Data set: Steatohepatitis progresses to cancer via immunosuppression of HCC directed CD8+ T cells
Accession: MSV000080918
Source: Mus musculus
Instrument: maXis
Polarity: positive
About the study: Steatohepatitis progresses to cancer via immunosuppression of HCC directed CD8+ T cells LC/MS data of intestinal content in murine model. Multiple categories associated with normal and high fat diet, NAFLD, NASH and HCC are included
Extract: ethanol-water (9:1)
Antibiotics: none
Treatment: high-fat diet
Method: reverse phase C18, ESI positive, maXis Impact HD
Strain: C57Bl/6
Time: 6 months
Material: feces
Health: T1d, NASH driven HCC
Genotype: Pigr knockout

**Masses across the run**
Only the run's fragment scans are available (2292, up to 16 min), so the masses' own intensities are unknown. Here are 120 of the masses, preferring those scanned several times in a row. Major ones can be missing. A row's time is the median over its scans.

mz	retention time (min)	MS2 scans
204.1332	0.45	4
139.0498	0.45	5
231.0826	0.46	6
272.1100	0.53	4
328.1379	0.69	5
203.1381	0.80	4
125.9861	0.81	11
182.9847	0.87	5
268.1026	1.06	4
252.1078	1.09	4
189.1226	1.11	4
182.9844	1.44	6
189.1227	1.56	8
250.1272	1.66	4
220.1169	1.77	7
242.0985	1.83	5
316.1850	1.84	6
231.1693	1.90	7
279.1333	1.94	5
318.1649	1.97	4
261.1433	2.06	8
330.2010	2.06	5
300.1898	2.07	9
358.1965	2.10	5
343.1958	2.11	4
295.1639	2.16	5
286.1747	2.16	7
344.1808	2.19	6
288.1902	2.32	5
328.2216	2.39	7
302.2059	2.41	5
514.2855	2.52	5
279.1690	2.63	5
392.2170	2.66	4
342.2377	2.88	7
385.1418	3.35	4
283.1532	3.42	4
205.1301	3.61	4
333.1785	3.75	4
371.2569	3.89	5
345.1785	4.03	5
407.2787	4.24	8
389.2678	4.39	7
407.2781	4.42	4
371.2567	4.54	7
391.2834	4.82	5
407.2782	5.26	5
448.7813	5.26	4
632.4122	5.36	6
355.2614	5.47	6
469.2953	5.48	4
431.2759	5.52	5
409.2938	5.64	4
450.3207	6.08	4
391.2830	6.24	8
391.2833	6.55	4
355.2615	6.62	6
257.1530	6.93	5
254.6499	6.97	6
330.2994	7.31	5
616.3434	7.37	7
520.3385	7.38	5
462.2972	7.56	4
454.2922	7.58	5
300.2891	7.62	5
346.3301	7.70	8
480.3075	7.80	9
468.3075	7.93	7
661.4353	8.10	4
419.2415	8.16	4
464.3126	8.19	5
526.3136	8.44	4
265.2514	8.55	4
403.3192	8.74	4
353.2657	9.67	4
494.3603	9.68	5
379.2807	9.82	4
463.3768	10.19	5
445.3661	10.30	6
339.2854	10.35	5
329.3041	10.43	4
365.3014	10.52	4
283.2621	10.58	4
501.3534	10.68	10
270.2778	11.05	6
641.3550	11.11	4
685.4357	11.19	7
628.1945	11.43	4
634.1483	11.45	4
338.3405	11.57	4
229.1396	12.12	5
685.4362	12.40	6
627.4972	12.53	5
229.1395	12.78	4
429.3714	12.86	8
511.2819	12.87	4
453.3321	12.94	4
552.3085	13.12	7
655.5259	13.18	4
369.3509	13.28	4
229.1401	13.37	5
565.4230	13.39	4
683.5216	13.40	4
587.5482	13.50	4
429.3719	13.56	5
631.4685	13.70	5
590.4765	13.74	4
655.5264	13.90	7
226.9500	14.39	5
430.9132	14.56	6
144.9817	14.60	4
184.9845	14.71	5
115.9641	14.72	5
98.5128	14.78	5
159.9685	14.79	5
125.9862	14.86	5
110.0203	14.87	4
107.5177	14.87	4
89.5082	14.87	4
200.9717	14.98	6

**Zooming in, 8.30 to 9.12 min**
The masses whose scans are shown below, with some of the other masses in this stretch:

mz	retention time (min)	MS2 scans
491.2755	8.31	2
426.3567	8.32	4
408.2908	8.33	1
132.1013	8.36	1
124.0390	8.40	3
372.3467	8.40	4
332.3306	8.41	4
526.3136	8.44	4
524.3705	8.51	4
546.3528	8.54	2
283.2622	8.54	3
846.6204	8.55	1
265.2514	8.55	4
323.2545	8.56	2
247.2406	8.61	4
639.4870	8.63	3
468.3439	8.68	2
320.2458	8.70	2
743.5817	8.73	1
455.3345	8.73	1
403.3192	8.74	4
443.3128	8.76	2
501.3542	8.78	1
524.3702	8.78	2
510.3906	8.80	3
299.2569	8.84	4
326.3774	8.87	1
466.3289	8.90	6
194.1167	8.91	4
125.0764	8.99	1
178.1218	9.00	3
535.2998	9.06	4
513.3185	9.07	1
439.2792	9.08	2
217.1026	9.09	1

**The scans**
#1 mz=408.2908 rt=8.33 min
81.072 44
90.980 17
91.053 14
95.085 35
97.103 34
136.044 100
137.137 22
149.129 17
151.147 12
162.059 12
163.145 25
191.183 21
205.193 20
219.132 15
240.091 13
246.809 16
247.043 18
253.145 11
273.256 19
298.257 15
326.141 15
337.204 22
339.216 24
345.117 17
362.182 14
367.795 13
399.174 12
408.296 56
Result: Ion formula C24H42NO2S+; adduct and structure open. This scan alone may not settle the call. Some main peaks are unassigned, so the spectrum may be mixed.

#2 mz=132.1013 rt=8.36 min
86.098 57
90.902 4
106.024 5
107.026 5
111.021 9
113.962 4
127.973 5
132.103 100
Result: Tentatively Leucine, CC(C)CC(N)C(=O)O or a related isomer (C6H13NO2, [M+H]+). Likely class: Carboxylic acids and derivatives. This scan alone may not settle the call.
Peaks: 86.098 C5H12N+ loss of CH2O2; 132.103 C6H14NO2+ precursor

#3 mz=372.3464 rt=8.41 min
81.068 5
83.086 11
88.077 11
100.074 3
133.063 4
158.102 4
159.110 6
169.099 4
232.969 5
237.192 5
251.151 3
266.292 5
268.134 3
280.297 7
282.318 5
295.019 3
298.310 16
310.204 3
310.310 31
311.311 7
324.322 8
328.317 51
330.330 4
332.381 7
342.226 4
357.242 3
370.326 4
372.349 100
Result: Tentative composition C22H46NO3+.

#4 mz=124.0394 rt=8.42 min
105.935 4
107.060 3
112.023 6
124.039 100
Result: Tentative composition C6H6NO2+.

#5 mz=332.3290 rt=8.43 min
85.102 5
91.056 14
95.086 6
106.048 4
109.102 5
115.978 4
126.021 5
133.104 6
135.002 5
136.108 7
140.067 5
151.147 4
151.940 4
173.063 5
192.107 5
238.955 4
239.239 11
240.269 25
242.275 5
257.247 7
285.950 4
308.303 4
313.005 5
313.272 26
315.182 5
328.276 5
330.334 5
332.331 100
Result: Tentative composition C23H42N+.

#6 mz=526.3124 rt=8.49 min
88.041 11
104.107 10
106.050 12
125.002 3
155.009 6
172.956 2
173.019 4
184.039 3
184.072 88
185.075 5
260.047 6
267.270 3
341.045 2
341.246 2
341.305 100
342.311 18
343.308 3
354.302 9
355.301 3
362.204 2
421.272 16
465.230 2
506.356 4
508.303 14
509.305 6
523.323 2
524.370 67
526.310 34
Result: A weak lead: LPS 18:0, C24H48NO9P, [M+H]+.
Peaks: 88.041 C3H6NO2+; 104.107 C5H14NO+; 106.050 C3H8NO3+; 184.072 C5H15NO4P+; 341.305 C21H41O3+ loss of C3H8NO6P; 354.302 C21H40NO3+ loss of C3H9O6P; 421.272 C21H42O6P+ loss of C3H7NO3; 508.303 C24H47NO8P+ loss of H2O; 526.310 C24H49NO9P+ precursor

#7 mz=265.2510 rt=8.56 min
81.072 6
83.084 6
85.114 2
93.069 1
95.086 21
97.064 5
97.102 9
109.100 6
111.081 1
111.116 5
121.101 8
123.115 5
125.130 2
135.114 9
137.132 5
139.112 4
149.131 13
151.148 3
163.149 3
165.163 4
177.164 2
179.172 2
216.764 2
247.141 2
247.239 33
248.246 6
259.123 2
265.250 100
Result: Ion formula C18H33O+; adduct and structure open. Likely class: Fatty Acyls.
Peaks: 83.084 C6H11+ loss of C12H22O; 93.069 C7H9+ loss of C11H24O; 95.086 C7H11+ loss of C11H22O; 97.064 C6H9O+ loss of C12H24; 97.102 C7H13+ loss of C11H20O; 109.100 C8H13+ loss of C10H20O; 111.081 C7H11O+ loss of C11H22; 111.116 C8H15+ loss of C10H18O; 121.101 C9H13+ loss of C9H20O; 137.132 C10H17+ loss of C8H16O; 139.112 C9H15O+ loss of C9H18; 151.148 C11H19+ loss of C7H14O; 163.149 C12H19+ loss of C6H14O; 165.163 C12H21+ loss of C6H12O; 177.164 C13H21+ loss of C5H12O; 265.250 C18H33O+ precursor

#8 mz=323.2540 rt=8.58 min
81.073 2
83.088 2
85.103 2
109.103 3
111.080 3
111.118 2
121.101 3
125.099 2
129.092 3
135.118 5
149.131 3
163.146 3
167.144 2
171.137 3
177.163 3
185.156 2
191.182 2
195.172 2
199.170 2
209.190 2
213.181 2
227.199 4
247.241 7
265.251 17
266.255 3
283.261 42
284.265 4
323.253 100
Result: Tentative composition C18H36NaO3+.
Peaks: 111.080 C7H11O+; 111.118 C8H15+; 121.101 C9H13+; 129.092 C7H13O2+ loss of C11H23NaO; 135.118 C10H15+; 167.144 C11H19O+; 171.137 C10H19O2+ loss of C8H17NaO; 195.172 C11H24NaO+ loss of C7H12O2; 199.170 C12H23O2+ loss of C6H13NaO; 209.190 C14H25O+; 227.199 C14H27O2+ loss of C4H9NaO; 283.261 C18H35O2+ loss of HNaO; 323.253 C18H36NaO3+ precursor

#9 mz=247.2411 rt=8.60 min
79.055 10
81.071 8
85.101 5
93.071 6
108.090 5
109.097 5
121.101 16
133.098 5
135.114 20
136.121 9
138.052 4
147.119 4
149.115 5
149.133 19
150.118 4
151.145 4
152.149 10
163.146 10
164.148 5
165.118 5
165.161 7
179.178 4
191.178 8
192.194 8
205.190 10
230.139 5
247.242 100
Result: Tentative composition C18H31+.

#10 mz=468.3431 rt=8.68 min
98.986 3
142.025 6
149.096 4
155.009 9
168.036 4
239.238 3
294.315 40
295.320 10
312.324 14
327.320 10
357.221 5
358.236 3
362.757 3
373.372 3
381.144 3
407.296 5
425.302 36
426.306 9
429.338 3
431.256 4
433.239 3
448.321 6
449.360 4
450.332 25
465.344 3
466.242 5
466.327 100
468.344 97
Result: Ion formula C23H51NO6P+; adduct and structure open. Likely class: Glycerophospholipids.
Peaks: 155.009 C3H8O5P+; 294.315 C20H40N+; 312.324 C20H42NO+ loss of C3H9O5P; 407.296 C21H44O5P+ loss of C2H7NO; 425.302 C21H46O6P+ loss of C2H5N; 450.332 C23H49NO5P+ loss of H2O; 468.344 C23H51NO6P+ precursor

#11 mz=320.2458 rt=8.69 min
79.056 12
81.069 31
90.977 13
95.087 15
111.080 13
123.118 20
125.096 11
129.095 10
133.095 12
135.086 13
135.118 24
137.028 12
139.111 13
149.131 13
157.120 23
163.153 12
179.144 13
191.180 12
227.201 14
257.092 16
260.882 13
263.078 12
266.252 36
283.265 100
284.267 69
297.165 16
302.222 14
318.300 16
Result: No confident formula. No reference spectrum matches.

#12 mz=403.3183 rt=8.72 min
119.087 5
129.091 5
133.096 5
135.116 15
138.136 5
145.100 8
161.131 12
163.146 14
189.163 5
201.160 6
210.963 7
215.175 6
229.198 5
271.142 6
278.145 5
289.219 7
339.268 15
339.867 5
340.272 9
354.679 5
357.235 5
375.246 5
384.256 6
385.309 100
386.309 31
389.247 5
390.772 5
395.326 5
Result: C26H43O3+; most likely C26H42O3 as [M+H]+. No structure assigned. Likely class: Steroids and steroid derivatives.
Peaks: 129.091 C7H13O2+; 135.116 C10H15+; 145.100 C11H13+; 161.131 C12H17+; 189.163 C14H21+; 289.219 C19H29O2+ loss of C7H14O; 339.268 C24H35O+; 385.309 C26H41O2+ loss of H2O

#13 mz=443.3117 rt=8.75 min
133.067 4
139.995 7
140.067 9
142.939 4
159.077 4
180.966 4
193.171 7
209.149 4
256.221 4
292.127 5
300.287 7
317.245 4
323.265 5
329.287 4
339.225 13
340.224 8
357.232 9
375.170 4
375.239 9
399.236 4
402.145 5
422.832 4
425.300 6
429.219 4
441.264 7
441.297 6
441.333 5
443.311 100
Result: Ion formula C26H44NaO4+; adduct and structure open. This ion alone may not settle the call.

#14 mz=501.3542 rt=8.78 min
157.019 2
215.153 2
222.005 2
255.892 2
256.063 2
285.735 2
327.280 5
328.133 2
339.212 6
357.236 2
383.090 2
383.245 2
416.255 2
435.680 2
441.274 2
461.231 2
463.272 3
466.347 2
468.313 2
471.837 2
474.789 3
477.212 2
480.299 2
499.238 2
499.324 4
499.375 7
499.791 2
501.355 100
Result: Tentative composition C29H50NaO5+. This ion alone may not settle the call.

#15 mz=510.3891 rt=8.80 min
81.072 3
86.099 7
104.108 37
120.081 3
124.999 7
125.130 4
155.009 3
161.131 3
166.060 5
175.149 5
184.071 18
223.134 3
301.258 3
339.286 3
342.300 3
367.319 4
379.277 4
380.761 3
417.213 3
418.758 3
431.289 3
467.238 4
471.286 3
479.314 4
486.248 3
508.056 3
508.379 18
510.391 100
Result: A weak lead: LPC O-18:0, C26H56NO6P, [M+H]+.

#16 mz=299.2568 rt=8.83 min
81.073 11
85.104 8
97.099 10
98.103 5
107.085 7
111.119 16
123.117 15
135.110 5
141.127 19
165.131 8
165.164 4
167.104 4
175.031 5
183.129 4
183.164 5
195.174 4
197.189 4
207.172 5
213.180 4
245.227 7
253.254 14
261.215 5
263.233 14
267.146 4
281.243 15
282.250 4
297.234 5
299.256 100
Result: Ion formula C18H35O3+; adduct and structure open.

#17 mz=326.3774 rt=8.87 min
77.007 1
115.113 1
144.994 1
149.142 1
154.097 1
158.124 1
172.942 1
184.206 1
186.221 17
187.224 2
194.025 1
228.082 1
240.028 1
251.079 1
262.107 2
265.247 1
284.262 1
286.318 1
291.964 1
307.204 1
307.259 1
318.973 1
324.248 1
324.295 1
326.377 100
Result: Tentatively Didecyl-dimethylammonium, CCCCCCCCCC[N+](C)(C)CCCCCCCCCC or a related isomer (C22H48N, [M]+). Likely class: Organonitrogen compounds.
Peaks: 184.206 C12H26N+ loss of C10H22; 186.221 C12H28N+ loss of C10H20; 326.377 C22H48N+ precursor
Possible structures for C22H48N [M]+ (probability): Didecyl-dimethylammonium, CCCCCCCCCC[N+](C)(C)CCCCCCCCCC: 0.39; other: 0.61

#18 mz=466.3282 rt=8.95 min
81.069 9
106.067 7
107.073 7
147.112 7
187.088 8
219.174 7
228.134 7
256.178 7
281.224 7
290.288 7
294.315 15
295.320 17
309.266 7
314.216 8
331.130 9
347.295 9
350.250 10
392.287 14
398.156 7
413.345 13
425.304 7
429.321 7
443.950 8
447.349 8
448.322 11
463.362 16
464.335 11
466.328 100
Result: Ion formula C23H49NO6P+; adduct and structure open. This scan alone may not settle the call.

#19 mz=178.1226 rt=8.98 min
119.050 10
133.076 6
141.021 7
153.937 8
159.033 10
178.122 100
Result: Tentative composition C11H16NO+.

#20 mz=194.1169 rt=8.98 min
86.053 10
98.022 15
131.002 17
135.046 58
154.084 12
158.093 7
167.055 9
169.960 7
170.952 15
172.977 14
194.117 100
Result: Tentative composition C11H16NO2+. Some main peaks are unassigned, so the spectrum may be mixed.

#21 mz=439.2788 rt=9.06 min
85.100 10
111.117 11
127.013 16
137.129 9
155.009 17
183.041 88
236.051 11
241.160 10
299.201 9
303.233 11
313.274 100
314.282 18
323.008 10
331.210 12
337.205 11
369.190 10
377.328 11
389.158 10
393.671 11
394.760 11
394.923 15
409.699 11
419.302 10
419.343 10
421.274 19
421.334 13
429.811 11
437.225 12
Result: C21H44O7P+; most likely C21H43O7P as [M+H]+. No structure assigned. This scan alone may not settle the call.
Peaks: 85.100 C6H13+; 111.117 C8H15+; 155.009 C3H8O5P+; 183.041 C5H12O5P+; 241.160 C17H21O+; 303.233 C20H31O2+; 313.274 C19H37O3+ loss of C2H7O4P; 421.274 C21H42O6P+ loss of H2O
Possible structures for C21H43O7P [M+H]+ (probability): CCCCCCCCCCCCCCCC(=O)OCC(O)COP(=O)(O)OCC: 0.31; CCCCCCCCCCCCCCCC(=O)OCC(O)COP(=O)(OC)OC: 0.13; other: 0.56

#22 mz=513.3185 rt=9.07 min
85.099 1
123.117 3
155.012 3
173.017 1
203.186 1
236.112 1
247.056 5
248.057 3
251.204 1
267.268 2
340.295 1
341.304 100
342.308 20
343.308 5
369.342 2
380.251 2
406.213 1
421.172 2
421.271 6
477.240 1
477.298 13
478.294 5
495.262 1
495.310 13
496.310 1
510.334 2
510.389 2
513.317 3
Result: Likely the lipid LPG 18:0 (C24H49O9P, [M+H]+).
Peaks: 341.304 C21H41O3+ loss of C3H9O6P; 421.271 C21H42O6P+ loss of C3H8O3; 477.298 C24H46O7P+ loss of 2 H2O; 495.310 C24H48O8P+ loss of H2O; 513.317 C24H50O9P+ precursor

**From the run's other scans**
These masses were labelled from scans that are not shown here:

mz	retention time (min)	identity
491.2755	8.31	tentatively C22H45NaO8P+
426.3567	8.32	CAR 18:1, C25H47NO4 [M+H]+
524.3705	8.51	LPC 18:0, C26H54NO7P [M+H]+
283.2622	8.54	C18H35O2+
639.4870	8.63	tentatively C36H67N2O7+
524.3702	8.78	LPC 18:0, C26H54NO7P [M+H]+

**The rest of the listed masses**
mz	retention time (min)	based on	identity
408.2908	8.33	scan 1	probably C24H42NO2S+ (the spectrum may be mixed)
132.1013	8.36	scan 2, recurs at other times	tentatively Leucine or an isomer, C6H13NO2 [M+H]+ (perhaps background, or a peak's tail)
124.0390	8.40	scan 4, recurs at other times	tentatively C6H6NO2+ (perhaps background, or a peak's tail)
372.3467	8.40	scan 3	tentatively C22H46NO3+
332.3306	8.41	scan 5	tentatively C23H42N+
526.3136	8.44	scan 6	tentatively LPS 18:0, C24H48NO9P [M+H]+
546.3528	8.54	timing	probably [M+Na]+ of the molecule that gives 524.3705 (LPC 18:0)
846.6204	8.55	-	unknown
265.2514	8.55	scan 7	C18H33O+
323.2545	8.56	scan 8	tentatively C18H36NaO3+
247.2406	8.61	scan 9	tentatively C18H31+
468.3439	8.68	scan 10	C23H51NO6P+
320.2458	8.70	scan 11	unknown
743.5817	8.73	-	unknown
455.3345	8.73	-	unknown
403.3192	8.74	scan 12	probably C26H42O3 [M+H]+
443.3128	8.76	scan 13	probably C26H44NaO4+
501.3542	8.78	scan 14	tentatively C29H50NaO5+
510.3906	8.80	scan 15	tentatively LPC O-18:0, C26H56NO6P [M+H]+
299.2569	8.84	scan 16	probably C18H35O3+
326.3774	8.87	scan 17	tentatively Didecyl-dimethylammonium or an isomer, C22H48N [M]+, usually a lab contaminant
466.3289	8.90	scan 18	probably C23H49NO6P+
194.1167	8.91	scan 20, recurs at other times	tentatively C11H16NO2+ (the spectrum may be mixed) (perhaps background, or a peak's tail)
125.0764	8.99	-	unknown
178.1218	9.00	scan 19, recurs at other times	tentatively C11H16NO+ (perhaps background, or a peak's tail)
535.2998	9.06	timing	probably [M+Na]+ of the molecule that gives 513.3185 (likely LPG 18:0)
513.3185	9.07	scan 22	likely LPG 18:0, C24H49O9P [M+H]+
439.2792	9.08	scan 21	probably C21H43O7P [M+H]+
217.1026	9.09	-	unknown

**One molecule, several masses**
- At 8.51 min, 2 masses probably come from one molecule, LPC 18:0 (C26H54NO7P): 524.3705 [M+H]+ and 546.3528 [M+Na]+.
- At 9.07 min, 2 masses probably come from one molecule, likely LPG 18:0 (C24H49O9P): 513.3185 [M+H]+ and 535.2998 [M+Na]+.